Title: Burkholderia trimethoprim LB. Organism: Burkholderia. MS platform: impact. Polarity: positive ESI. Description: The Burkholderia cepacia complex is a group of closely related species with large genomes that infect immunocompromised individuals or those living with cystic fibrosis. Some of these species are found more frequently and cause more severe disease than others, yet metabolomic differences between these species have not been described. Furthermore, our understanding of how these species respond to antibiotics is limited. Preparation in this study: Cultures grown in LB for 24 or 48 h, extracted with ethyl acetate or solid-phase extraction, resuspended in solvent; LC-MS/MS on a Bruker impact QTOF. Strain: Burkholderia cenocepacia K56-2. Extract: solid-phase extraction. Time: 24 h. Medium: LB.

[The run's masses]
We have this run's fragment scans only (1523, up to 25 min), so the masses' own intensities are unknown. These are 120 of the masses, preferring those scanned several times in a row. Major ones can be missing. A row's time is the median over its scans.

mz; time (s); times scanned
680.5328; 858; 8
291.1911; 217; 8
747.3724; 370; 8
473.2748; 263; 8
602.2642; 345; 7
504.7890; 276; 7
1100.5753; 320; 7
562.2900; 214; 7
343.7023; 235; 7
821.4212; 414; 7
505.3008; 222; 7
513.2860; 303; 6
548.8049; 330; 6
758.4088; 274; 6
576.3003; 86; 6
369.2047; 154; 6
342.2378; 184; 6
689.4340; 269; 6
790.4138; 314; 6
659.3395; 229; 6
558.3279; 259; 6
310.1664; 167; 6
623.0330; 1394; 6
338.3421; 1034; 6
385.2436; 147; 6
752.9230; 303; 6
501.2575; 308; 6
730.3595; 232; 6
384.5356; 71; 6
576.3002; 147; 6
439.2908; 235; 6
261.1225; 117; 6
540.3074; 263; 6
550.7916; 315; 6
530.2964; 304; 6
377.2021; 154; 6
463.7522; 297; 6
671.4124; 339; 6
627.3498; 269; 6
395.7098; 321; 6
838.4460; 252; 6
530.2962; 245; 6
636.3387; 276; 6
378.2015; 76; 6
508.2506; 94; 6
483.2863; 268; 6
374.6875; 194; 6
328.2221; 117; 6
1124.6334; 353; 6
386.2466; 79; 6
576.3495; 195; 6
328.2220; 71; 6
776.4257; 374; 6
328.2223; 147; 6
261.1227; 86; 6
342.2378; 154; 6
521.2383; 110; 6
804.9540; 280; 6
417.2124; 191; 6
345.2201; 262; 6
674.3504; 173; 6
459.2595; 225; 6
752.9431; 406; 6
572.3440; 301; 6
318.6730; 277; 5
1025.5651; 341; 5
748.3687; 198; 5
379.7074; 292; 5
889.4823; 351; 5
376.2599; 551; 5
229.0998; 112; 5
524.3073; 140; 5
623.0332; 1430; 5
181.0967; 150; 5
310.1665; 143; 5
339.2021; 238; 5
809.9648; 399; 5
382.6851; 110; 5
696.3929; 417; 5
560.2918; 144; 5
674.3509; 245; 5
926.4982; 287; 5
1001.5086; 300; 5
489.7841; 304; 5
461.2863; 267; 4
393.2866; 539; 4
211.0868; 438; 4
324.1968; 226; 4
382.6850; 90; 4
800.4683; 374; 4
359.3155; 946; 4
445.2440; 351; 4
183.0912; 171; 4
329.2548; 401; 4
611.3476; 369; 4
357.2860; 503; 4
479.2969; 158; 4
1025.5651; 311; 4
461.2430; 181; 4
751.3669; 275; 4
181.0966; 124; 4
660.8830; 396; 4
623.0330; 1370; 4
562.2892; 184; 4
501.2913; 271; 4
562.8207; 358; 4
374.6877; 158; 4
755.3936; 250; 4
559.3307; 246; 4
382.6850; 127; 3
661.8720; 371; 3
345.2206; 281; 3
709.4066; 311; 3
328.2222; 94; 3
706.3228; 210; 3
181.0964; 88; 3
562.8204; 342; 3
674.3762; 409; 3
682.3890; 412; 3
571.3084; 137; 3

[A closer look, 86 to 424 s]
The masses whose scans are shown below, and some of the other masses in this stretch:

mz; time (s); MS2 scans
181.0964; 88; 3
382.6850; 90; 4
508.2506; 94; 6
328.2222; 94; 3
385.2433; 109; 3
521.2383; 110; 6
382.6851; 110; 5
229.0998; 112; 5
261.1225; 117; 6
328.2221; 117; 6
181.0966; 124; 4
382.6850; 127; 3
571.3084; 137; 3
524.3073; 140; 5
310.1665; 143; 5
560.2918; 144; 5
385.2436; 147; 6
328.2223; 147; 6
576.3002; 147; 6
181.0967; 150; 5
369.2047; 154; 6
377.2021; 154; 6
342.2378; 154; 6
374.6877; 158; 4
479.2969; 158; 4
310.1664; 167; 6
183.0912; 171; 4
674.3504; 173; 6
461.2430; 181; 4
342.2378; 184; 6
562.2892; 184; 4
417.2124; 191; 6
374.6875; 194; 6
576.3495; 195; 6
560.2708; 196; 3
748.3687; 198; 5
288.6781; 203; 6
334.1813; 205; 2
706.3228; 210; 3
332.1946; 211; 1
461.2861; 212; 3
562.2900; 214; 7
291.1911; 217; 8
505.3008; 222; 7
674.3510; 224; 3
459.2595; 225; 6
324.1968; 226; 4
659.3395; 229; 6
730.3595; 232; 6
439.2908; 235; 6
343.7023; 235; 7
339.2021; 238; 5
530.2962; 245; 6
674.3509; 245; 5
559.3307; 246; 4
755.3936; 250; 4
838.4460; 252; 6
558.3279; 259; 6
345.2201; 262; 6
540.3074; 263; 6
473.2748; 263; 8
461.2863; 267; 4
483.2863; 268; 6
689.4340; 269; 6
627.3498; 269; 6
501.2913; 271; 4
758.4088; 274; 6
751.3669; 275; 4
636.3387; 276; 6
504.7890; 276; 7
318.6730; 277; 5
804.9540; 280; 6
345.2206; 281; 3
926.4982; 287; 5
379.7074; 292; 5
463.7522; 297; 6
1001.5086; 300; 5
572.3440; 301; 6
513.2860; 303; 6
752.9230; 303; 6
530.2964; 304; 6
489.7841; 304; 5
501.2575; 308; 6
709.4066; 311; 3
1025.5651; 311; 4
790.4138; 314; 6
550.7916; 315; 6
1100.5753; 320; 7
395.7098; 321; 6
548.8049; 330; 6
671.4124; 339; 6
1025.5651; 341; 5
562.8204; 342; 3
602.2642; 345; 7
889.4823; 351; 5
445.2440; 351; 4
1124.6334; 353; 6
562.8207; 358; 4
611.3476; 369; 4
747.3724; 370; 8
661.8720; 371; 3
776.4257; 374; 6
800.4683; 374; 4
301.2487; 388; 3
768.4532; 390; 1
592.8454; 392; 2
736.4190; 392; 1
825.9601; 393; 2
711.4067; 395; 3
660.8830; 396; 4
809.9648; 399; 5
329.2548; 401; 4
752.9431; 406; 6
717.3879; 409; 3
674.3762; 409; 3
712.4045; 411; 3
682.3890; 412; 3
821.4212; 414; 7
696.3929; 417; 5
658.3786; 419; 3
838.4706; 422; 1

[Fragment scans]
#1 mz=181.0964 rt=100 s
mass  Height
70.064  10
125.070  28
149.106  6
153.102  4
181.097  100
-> Ion formula C9H13N2O2+; adduct and structure open. May be an in-source fragment.
Annotated peaks: 181.097: precursor | 153.102: C8H13N2O+ (loss of CO) | 125.070: C6H9N2O+ (loss of C3H4O) | 70.064: C4H8N+

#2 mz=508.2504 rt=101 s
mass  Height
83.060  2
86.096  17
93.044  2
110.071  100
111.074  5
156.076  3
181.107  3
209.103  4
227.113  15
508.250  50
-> Ion formula C22H34N7O7+; adduct and structure open. Likely class: Polypeptides.
Annotated peaks: 508.250: precursor | 110.071: C5H8N3+ | 86.096: C5H12N+

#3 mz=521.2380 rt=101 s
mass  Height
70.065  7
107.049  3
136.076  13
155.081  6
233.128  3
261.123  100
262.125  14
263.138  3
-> Ion formula C28H33N4O6+; adduct and structure open. Likely class: Carboxylic acids and derivatives.
Annotated peaks: 261.123: C14H17N2O3+ | 155.081: C7H11N2O2+ | 136.076: C8H10NO+ | 70.065: C4H8N+

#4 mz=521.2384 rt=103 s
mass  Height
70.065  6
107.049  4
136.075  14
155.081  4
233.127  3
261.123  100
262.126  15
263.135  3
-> Ion formula C28H33N4O6+; adduct and structure open. Likely class: Carboxylic acids and derivatives.
Annotated peaks: 261.123: C14H17N2O3+ | 136.075: C8H10NO+ | 70.065: C4H8N+

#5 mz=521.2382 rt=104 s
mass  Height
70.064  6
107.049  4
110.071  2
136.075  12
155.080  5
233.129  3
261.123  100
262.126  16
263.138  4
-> Ion formula C28H33N4O6+; adduct and structure open. Likely class: Carboxylic acids and derivatives.
Annotated peaks: 261.123: C14H17N2O3+ | 155.080: C7H11N2O2+ | 136.075: C8H10NO+ | 70.064: C4H8N+

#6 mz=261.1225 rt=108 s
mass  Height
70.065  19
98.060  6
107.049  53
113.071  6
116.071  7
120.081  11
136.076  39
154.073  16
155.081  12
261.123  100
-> [M+H]+ of cyclo(tyrosyl-prolyl) (C14H16N2O3); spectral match. c1cc(O)ccc1CC1N=C(O)C2CCCN2C1=O.
Annotated peaks: 261.123: precursor | 155.081: C7H11N2O2+ | 154.073: C7H10N2O2+• | 136.076: C8H10NO+ tyrosine immonium | 113.071: C5H9N2O+ | 107.049: C7H7O+ hydroxybenzyl | 98.060: C5H8NO+ | 70.065: C4H8N+ pyrrolinium (proline/pyrrolidine immonium)

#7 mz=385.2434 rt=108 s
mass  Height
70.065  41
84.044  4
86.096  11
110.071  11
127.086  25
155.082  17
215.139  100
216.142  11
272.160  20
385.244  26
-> C18H33N4O5+; most likely C18H32N4O5 as [M+H]+. No structure assigned. Likely class: Polypeptides.
Annotated peaks: 385.244: precursor | 272.160: C12H22N3O4+ | 215.139: C10H19N2O3+ | 155.082: C7H11N2O2+ | 127.086: C6H11N2O+ | 110.071: C5H8N3+ | 86.096: C5H12N+ | 84.044: C4H6NO+ | 70.065: C4H8N+

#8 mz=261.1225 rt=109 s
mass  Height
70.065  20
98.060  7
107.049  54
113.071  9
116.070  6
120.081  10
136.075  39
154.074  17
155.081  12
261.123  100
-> C14H16N2O3, seen as [M+H]+. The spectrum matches cyclo(tyrosyl-prolyl), OC1=NC(Cc2ccc(O)cc2)C(=O)N2CCCC12 (MSI level 2).
Annotated peaks: 261.123: precursor | 155.081: C7H11N2O2+ | 154.074: C7H10N2O2+• | 136.075: C8H10NO+ tyrosine immonium | 113.071: C5H9N2O+ | 107.049: C7H7O+ hydroxybenzyl | 98.060: C5H8NO+ | 70.065: C4H8N+ pyrrolinium (proline/pyrrolidine immonium)

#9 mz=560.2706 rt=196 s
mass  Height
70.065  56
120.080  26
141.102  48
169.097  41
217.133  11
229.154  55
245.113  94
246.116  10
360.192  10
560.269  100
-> [M+H]+ of C27H37N5O8; probably CC(N)C(=O)N1CCCC1C(=O)NC(Cc1ccccc1)C(=O)N1CCCC1C(=O)NC(CCC(=O)O)C(=O)O or a near isomer.
Annotated peaks: 560.269: precursor | 360.192: C19H26N3O4+ | 245.113: C10H17N2O5+ | 229.154: C11H21N2O3+ | 217.133: C13H17N2O+ | 169.097: C8H13N2O2+ | 141.102: C7H13N2O+ | 70.065: C4H8N+

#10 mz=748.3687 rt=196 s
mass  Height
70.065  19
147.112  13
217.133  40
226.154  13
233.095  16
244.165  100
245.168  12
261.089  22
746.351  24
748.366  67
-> [M+H]+ of C35H53N7O9S; probably CSCCC(NC(=O)C(N)CCC(=O)O)C(=O)N1CCCC1C(=O)NC(Cc1ccccc1)C(=O)N1CCCC1C(=O)NC(CCCCN)C(=O)O or a near isomer. Likely class: Polypeptides.
Annotated peaks: 748.366: precursor | 244.165: C11H22N3O3+ | 226.154: C11H20N3O2+ | 217.133: C13H17N2O+ | 147.112: C6H15N2O2+ | 70.065: C4H8N+

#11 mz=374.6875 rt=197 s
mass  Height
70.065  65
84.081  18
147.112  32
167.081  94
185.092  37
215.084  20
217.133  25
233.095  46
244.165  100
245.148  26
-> Low-mass fragments fit 147.112 C6H15N2O2+, 84.081 C5H10N+, 70.065 C4H8N+.

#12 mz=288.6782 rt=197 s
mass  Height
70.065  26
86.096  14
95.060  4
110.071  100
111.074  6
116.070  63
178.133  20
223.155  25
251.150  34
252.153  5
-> Low-mass fragments fit 86.096 C5H12N+, 70.065 C4H8N+.

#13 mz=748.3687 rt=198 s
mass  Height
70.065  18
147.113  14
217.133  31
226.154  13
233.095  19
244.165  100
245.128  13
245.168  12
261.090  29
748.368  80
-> [M+H]+ of C35H53N7O9S; probably CSCCC(NC(=O)C(N)CCC(=O)O)C(=O)N1CCCC1C(=O)NC(Cc1ccccc1)C(=O)N1CCCC1C(=O)NC(CCCCN)C(=O)O or a near isomer. Likely class: Polypeptides.
Annotated peaks: 748.368: precursor | 245.128: C14H17N2O2+ | 244.165: C11H22N3O3+ | 226.154: C11H20N3O2+ | 217.133: C13H17N2O+ | 147.113: C6H15N2O2+ | 70.065: C4H8N+

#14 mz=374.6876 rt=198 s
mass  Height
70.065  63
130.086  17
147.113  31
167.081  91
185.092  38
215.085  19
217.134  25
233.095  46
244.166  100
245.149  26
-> Low-mass fragments fit 70.065 C4H8N+.

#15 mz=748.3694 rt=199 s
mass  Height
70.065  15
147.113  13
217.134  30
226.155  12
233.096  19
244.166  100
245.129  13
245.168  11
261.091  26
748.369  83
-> [M+H]+ of C35H53N7O9S; probably CSCCC(NC(=O)C(N)CCC(=O)O)C(=O)N1CCCC1C(=O)NC(Cc1ccccc1)C(=O)N1CCCC1C(=O)NC(CCCCN)C(=O)O or a near isomer. Likely class: Polypeptides.
Annotated peaks: 748.369: precursor | 245.129: C14H17N2O2+ | 244.166: C11H22N3O3+ | 226.155: C11H20N3O2+ | 217.134: C13H17N2O+ | 147.113: C6H15N2O2+ | 70.065: C4H8N+

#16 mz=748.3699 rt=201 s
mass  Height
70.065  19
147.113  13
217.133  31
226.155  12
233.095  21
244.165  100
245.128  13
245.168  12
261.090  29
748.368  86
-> [M+H]+ of C35H53N7O9S; probably CSCCC(NC(=O)C(N)CCC(=O)O)C(=O)N1CCCC1C(=O)NC(Cc1ccccc1)C(=O)N1CCCC1C(=O)NC(CCCCN)C(=O)O or a near isomer. Likely class: Polypeptides.
Annotated peaks: 748.368: precursor | 245.128: C14H17N2O2+ | 244.165: C11H22N3O3+ | 226.155: C11H20N3O2+ | 217.133: C13H17N2O+ | 147.113: C6H15N2O2+ | 70.065: C4H8N+

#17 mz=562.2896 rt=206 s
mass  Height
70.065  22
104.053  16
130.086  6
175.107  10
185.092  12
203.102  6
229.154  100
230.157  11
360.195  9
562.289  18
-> C24H44N5O8S+; most likely C24H43N5O8S as [M+H]+. No structure assigned.
Annotated peaks: 562.289: precursor | 360.195: C16H30N3O4S+ | 229.154: C11H21N2O3+ | 203.102: C8H15N2O4+ | 185.092: C8H13N2O3+ | 175.107: C7H15N2O3+ | 130.086: C6H12NO2+ | 104.053: C4H10NS+ | 70.065: C4H8N+

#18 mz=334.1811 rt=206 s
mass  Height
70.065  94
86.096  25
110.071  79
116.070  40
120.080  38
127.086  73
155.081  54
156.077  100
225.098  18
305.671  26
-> Low-mass fragments fit 116.070 C5H10NO2+, 86.096 C5H12N+, 70.065 C4H8N+.

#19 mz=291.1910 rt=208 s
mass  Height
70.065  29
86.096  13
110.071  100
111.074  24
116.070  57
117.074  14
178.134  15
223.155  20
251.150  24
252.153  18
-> Ion formula probably C13H27N2O5+. Much of the strong signal is not assigned to this ion.

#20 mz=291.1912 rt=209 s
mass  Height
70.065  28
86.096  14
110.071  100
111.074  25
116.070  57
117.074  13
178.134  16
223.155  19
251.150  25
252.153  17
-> Ion formula probably C13H27N2O5+. Much of the strong signal is not assigned to this ion.

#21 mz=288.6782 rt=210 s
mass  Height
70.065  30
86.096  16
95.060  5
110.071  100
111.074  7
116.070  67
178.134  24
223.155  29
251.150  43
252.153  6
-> Low-mass fragments fit 86.096 C5H12N+, 70.065 C4H8N+.

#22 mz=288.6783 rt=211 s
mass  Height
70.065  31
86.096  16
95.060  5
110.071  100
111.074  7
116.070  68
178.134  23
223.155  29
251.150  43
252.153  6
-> Low-mass fragments fit 86.096 C5H12N+, 70.065 C4H8N+.

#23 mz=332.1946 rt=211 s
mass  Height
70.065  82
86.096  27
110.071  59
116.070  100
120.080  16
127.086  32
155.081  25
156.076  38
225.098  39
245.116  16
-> Ion formula probably C16H27N3NaO3+. Another ion of the same compound would help confirm this.
Annotated peaks: 156.076: C6H10N3O2+ | 155.081: C7H11N2O2+ | 127.086: C6H11N2O+ | 116.070: C5H10NO2+ | 110.071: C5H8N3+ | 86.096: C5H12N+ | 70.065: C4H8N+

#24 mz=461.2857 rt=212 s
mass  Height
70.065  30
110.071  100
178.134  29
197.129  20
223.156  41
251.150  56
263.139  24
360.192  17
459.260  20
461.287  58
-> Ion formula probably C23H37N6O4+.
Annotated peaks: 461.287: precursor | 360.192: C19H26N3O4+ | 263.139: C14H19N2O3+ | 251.150: C12H19N4O2+ | 223.156: C11H19N4O+ | 197.129: C10H17N2O2+ | 178.134: C10H16N3+ | 110.071: C5H8N3+ | 70.065: C4H8N+

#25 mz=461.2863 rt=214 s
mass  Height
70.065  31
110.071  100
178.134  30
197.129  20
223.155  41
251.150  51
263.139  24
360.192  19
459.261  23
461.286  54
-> Ion formula probably C23H37N6O4+.
Annotated peaks: 461.286: precursor | 360.192: C19H26N3O4+ | 263.139: C14H19N2O3+ | 251.150: C12H19N4O2+ | 223.155: C11H19N4O+ | 197.129: C10H17N2O2+ | 178.134: C10H16N3+ | 110.071: C5H8N3+ | 70.065: C4H8N+

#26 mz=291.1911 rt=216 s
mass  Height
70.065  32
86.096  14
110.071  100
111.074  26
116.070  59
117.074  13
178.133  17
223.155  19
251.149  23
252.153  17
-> Ion formula probably C13H27N2O5+. Much of the strong signal is not assigned to this ion.

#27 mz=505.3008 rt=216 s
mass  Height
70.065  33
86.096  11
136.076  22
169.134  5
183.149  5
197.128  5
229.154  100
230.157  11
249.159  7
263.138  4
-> [M+H]+ of C26H40N4O6; a weak lead is CCC(C)C(NC(=O)C1CCCN1C(=O)C(NC(=O)C(N)Cc1ccc(O)cc1)C(C)CC)C(=O)O or something close to it.
Annotated peaks: 249.159: C14H21N2O2+ | 229.154: C11H21N2O3+ | 197.128: C10H17N2O2+ | 169.134: C9H17N2O+ | 136.076: C8H10NO+ | 86.096: C5H12N+ | 70.065: C4H8N+

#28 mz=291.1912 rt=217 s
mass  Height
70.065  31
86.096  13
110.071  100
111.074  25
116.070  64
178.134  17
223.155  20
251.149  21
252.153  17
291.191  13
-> Ion formula probably C13H27N2O5+. Much of the strong signal is not assigned to this ion.

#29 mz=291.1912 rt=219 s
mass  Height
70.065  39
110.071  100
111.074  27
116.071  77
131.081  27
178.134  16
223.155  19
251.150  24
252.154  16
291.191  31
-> Ion formula probably C13H27N2O5+.
Annotated peaks: 291.191: precursor | 223.155: C10H23O5+ (loss of C3H4N2) | 178.134: C12H18O+• | 131.081: C5H11N2O2+ | 116.071: C5H10NO2+ | 70.065: C4H8N+

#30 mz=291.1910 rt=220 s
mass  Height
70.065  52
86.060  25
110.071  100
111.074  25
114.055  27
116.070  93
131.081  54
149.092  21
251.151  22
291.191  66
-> Ion formula probably C13H27N2O5+.
Annotated peaks: 291.191: precursor | 149.092: C5H13N2O3+ | 131.081: C5H11N2O2+ | 116.070: C5H10NO2+ | 114.055: C5H8NO2+ | 86.060: C4H8NO+ | 70.065: C4H8N+

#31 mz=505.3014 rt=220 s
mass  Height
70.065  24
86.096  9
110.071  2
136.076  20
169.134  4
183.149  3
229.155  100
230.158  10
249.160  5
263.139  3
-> [M+H]+ of C26H40N4O6; a weak lead is CCC(C)C(NC(=O)C1CCCN1C(=O)C(NC(=O)C(N)Cc1ccc(O)cc1)C(C)CC)C(=O)O or something close to it.
Annotated peaks: 249.160: C14H21N2O2+ | 229.155: C11H21N2O3+ | 136.076: C8H10NO+ | 86.096: C5H12N+ | 70.065: C4H8N+

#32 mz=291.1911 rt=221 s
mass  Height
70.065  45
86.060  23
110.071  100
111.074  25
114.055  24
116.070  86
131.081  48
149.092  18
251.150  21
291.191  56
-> Ion formula probably C13H27N2O5+.
Annotated peaks: 291.191: precursor | 149.092: C5H13N2O3+ | 131.081: C5H11N2O2+ | 116.070: C5H10NO2+ | 114.055: C5H8NO2+ | 86.060: C4H8NO+ | 70.065: C4H8N+

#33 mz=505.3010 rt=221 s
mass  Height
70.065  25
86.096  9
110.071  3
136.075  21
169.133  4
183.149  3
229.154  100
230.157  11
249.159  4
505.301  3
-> [M+H]+ of C26H40N4O6; a weak lead is CCC(C)C(NC(=O)C1CCCN1C(=O)C(NC(=O)C(N)Cc1ccc(O)cc1)C(C)CC)C(=O)O or something close to it.
Annotated peaks: 505.301: precursor | 249.159: C14H21N2O2+ | 229.154: C11H21N2O3+ | 136.075: C8H10NO+ | 86.096: C5H12N+ | 70.065: C4H8N+

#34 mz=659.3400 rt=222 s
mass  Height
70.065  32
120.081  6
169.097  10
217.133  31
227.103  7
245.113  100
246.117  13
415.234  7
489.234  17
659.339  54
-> [M+H]+ of C32H46N6O9; a weak lead is CC(NC(=O)C(N)C(C)C)C(=O)N1CCCC1C(=O)NC(Cc1ccccc1)C(=O)N1CCCC1C(=O)NC(CCC(=O)O)C(=O)O or something close to it. Likely class: Carboxylic acids and derivatives.
Ranked candidates for C32H46N6O9 [M+H]+: CC(NC(=O)C(N)C(C)C)C(=O)N1CCCC1C(=O)NC(Cc1ccccc1)C(=O)N1CCCC1C(=O)NC(CCC(=O)O)C(=O)O, p=0.39 | something else, p=0.61
Annotated peaks: 659.339: precursor | 489.234: C24H33N4O7+ | 217.133: C13H17N2O+ | 169.097: C8H13N2O2+ | 70.065: C4H8N+

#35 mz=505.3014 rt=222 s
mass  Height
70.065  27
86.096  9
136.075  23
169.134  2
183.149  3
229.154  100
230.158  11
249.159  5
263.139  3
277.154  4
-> [M+H]+ of C26H40N4O6; a weak lead is CCC(C)C(NC(=O)C1CCCN1C(=O)C(NC(=O)C(N)Cc1ccc(O)cc1)C(C)CC)C(=O)O or something close to it.
Annotated peaks: 249.159: C14H21N2O2+ | 229.154: C11H21N2O3+ | 136.075: C8H10NO+ | 86.096: C5H12N+ | 70.065: C4H8N+

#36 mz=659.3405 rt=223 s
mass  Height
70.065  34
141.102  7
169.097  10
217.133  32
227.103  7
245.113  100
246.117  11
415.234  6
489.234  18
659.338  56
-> [M+H]+ of C32H46N6O9; a weak lead is CC(NC(=O)C(N)C(C)C)C(=O)N1CCCC1C(=O)NC(Cc1ccccc1)C(=O)N1CCCC1C(=O)NC(CCC(=O)O)C(=O)O or something close to it. Likely class: Carboxylic acids and derivatives.
Ranked candidates for C32H46N6O9 [M+H]+: CC(NC(=O)C(N)C(C)C)C(=O)N1CCCC1C(=O)NC(Cc1ccccc1)C(=O)N1CCCC1C(=O)NC(CCC(=O)O)C(=O)O, p=0.39 | something else, p=0.61
Annotated peaks: 659.338: precursor | 489.234: C24H33N4O7+ | 217.133: C13H17N2O+ | 169.097: C8H13N2O2+ | 141.102: C7H13N2O+ | 70.065: C4H8N+

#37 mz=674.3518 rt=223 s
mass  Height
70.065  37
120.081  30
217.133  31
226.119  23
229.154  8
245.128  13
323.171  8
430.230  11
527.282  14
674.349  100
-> [M+H]+ of C32H47N7O9; probably CC(C)C(NC(=O)C(CO)NC(=O)C(CCC(N)=O)NC(=O)C1CCCN1C(=O)C1CCCN1C(=O)C(N)Cc1ccccc1)C(=O)O or a near isomer. Likely class: Polypeptides.
Annotated peaks: 674.349: precursor | 527.282: C23H39N6O8+ | 245.128: C14H17N2O2+ | 229.154: C11H21N2O3+ | 226.119: C10H16N3O3+ | 217.133: C13H17N2O+ | 70.065: C4H8N+

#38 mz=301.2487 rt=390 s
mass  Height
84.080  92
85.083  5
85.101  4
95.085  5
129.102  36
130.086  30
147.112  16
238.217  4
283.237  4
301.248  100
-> Tentatively Lys-C10:0, CCCCCCCCCC(=O)NC(CCCCN)C(=O)O (C16H32N2O3, [M+H]+). Likely class: Carboxylic acids and derivatives.
Ranked candidates for C16H32N2O3 [M+H]+: Lys-C10:0, CCCCCCCCCC(=O)NC(CCCCN)C(=O)O, p=0.66 | something else, p=0.34
Annotated peaks: 301.248: precursor | 283.237: C16H31N2O2+ (loss of H2O) | 238.217: C15H28NO+ (loss of CH5NO2) | 147.112: C6H15N2O2+ | 130.086: C6H12NO2+ | 129.102: C6H13N2O+ | 95.085: C7H11+ | 84.080: C5H10N+

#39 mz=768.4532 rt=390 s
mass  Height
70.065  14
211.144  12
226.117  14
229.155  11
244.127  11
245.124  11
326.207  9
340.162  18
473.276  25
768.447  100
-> Low-mass fragments fit 70.065 C4H8N+.

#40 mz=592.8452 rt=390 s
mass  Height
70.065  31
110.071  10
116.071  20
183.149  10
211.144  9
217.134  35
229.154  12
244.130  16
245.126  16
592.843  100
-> Low-mass fragments fit 116.071 C5H10NO2+, 110.071 C5H8N3+, 70.065 C4H8N+.

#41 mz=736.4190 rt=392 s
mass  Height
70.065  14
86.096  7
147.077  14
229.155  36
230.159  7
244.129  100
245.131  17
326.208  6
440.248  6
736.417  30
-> Low-mass fragments fit 86.096 C5H12N+, 70.065 C4H8N+.

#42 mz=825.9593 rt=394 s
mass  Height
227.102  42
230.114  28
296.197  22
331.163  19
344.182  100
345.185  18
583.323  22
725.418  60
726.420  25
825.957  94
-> No annotation.

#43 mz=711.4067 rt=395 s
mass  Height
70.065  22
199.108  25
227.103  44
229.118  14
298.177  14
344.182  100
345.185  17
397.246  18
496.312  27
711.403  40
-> Low-mass fragments fit 70.065 C4H8N+.

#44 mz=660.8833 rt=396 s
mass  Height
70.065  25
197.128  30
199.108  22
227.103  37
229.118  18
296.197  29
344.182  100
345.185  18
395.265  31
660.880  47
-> Low-mass fragments fit 70.065 C4H8N+.

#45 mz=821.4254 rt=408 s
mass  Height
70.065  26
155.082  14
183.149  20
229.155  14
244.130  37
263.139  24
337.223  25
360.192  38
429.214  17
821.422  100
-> Ion formula probably C41H57N8O10+.
Annotated peaks: 821.422: precursor | 263.139: C14H19N2O3+ | 229.155: C11H21N2O3+ | 155.082: C7H11N2O2+ | 70.065: C4H8N+

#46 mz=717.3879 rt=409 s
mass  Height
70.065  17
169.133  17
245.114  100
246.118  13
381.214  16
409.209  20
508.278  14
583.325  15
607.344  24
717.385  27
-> Low-mass fragments fit 70.065 C4H8N+.

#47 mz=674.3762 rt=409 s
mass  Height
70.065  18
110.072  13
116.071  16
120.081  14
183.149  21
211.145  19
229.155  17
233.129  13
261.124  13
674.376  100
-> Low-mass fragments fit 116.071 C5H10NO2+, 70.065 C4H8N+.

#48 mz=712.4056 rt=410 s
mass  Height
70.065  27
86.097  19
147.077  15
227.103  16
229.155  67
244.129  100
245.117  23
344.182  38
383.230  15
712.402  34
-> Low-mass fragments fit 86.097 C5H12N+, 70.065 C4H8N+.

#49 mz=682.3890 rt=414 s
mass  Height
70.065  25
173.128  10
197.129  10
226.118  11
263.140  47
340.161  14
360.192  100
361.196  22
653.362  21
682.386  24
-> Low-mass fragments fit 70.065 C4H8N+.

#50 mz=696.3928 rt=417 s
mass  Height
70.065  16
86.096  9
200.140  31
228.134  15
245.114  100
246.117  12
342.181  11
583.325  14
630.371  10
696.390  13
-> Ion formula probably C32H54N7O10+. A better scan would help confirm this.
Annotated peaks: 696.390: precursor | 630.371: C29H52N5O10+ (loss of C3H2N2) | 342.181: C19H24N3O3+ | 228.134: C10H18N3O3+ | 200.140: C9H18N3O2+ | 86.096: C5H12N+ | 70.065: C4H8N+

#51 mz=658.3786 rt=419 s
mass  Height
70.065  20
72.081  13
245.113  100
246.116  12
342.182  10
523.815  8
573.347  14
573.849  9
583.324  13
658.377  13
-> Low-mass fragments fit 72.081 C4H10N+, 70.065 C4H8N+.

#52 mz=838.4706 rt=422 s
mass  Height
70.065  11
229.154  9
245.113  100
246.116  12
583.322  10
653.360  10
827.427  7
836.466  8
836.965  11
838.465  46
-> Ion formula probably C41H65N7NaO10+. Another ion of the same compound would help confirm this.
Annotated peaks: 838.465: precursor | 229.154: C11H21N2O3+ | 70.065: C4H8N+

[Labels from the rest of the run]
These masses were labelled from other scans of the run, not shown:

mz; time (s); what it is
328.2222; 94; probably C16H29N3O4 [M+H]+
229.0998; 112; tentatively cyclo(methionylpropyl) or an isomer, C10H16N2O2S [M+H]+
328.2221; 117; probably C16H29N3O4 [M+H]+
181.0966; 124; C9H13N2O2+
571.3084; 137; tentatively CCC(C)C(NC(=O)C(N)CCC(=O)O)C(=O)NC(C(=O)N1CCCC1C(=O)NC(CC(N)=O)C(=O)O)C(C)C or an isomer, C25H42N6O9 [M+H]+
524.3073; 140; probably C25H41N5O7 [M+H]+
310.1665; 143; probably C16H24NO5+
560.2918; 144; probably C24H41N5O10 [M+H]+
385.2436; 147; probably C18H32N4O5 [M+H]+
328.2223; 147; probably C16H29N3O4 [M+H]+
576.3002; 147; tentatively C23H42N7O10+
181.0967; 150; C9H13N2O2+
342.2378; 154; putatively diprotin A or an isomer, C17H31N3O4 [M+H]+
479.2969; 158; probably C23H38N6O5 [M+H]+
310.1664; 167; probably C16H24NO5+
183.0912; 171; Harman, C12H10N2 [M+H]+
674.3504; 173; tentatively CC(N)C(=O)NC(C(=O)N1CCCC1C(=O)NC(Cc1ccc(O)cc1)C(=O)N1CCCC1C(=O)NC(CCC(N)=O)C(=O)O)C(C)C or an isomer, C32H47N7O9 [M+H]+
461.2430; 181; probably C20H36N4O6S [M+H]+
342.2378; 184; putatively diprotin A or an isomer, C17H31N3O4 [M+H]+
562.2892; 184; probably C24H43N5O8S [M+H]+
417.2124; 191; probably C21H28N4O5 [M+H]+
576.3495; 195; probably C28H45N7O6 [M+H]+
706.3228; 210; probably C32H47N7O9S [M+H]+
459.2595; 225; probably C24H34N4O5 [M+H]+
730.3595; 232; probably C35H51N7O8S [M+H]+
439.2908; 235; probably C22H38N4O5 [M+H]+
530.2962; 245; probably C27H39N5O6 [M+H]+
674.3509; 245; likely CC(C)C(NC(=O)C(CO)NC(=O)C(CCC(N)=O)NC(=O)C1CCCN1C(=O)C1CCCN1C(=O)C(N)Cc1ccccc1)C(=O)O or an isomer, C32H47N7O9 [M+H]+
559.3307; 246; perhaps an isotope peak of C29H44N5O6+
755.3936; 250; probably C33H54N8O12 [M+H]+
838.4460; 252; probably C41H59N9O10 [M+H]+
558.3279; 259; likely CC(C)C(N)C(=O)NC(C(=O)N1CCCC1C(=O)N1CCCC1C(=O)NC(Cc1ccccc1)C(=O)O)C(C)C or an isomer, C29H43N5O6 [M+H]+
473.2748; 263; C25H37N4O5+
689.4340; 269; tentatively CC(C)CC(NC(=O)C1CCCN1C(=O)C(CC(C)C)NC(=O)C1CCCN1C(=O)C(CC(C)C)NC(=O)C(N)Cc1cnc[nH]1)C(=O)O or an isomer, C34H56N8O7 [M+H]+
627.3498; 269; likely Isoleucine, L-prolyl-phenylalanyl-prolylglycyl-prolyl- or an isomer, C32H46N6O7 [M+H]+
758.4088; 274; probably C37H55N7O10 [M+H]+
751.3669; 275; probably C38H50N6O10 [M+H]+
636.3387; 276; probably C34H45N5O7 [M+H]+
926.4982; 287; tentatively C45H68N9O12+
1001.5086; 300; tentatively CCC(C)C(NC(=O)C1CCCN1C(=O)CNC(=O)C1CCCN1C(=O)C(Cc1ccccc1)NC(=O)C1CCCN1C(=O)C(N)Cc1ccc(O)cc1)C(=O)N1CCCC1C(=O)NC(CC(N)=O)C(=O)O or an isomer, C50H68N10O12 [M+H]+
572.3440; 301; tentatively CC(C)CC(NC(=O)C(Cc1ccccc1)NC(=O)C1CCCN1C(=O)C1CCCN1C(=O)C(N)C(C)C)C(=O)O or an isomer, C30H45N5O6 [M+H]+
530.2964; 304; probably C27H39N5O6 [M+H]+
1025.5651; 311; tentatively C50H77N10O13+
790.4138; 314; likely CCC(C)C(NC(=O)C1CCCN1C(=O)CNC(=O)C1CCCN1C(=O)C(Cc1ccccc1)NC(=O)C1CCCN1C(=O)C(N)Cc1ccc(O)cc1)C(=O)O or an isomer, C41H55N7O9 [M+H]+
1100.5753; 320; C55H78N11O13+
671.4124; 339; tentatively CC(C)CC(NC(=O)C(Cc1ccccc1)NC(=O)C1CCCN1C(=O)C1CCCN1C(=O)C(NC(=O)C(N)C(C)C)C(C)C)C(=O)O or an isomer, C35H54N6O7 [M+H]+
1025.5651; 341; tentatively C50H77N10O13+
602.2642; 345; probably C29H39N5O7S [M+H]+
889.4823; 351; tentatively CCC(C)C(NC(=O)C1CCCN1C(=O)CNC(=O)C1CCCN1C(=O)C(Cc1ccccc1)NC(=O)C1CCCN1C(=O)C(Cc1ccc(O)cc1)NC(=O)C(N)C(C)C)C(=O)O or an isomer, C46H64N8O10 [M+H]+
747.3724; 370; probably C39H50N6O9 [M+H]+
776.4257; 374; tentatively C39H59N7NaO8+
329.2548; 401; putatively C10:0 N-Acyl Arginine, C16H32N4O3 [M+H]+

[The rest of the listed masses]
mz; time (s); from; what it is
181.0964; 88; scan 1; C9H13N2O2+
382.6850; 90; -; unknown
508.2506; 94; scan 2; C22H34N7O7+
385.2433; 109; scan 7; probably C18H32N4O5 [M+H]+
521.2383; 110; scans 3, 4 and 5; C28H33N4O6+
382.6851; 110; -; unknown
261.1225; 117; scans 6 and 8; putatively cyclo(tyrosyl-prolyl), C14H16N2O3 [M+H]+
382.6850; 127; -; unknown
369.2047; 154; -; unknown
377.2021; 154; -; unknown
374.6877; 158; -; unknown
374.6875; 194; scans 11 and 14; unknown
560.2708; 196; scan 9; likely CC(N)C(=O)N1CCCC1C(=O)NC(Cc1ccccc1)C(=O)N1CCCC1C(=O)NC(CCC(=O)O)C(=O)O or an isomer, C27H37N5O8 [M+H]+
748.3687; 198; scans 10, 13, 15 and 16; likely CSCCC(NC(=O)C(N)CCC(=O)O)C(=O)N1CCCC1C(=O)NC(Cc1ccccc1)C(=O)N1CCCC1C(=O)NC(CCCCN)C(=O)O or an isomer, C35H53N7O9S [M+H]+
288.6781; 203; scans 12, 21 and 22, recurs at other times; unknown (perhaps background, or a peak's tail)
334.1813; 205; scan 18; unknown
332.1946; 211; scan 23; tentatively C16H27N3NaO3+
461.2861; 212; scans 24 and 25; tentatively C23H37N6O4+
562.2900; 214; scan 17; probably C24H43N5O8S [M+H]+
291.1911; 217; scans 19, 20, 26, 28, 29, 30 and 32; tentatively C13H27N2O5+ (the spectrum may be mixed)
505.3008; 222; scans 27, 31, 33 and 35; tentatively CCC(C)C(NC(=O)C1CCCN1C(=O)C(NC(=O)C(N)Cc1ccc(O)cc1)C(C)CC)C(=O)O or an isomer, C26H40N4O6 [M+H]+
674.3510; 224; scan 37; likely CC(C)C(NC(=O)C(CO)NC(=O)C(CCC(N)=O)NC(=O)C1CCCN1C(=O)C1CCCN1C(=O)C(N)Cc1ccccc1)C(=O)O or an isomer, C32H47N7O9 [M+H]+
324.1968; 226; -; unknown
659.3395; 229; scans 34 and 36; tentatively CC(NC(=O)C(N)C(C)C)C(=O)N1CCCC1C(=O)NC(Cc1ccccc1)C(=O)N1CCCC1C(=O)NC(CCC(=O)O)C(=O)O or an isomer, C32H46N6O9 [M+H]+
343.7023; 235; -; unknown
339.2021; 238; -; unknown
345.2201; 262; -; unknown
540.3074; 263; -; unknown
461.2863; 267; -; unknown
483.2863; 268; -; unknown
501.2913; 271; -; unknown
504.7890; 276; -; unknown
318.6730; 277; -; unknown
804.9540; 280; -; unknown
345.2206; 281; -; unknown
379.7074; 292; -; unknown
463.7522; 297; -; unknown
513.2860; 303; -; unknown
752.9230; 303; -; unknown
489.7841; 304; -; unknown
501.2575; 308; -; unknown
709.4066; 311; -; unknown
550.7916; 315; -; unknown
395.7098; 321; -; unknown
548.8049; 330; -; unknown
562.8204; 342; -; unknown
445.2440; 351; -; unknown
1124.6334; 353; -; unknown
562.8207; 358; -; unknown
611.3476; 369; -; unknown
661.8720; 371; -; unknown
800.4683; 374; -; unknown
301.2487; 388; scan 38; tentatively Lys-C10:0, C16H32N2O3 [M+H]+
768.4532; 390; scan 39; unknown
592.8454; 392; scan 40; unknown
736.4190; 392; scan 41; unknown
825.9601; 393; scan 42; unknown
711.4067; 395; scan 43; unknown
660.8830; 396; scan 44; unknown
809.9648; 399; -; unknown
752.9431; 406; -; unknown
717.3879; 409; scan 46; unknown
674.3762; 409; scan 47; unknown
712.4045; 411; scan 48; unknown
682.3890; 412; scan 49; unknown
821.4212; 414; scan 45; tentatively C41H57N8O10+
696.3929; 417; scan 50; tentatively C32H54N7O10+
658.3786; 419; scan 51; unknown
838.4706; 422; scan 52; tentatively C41H65N7NaO10+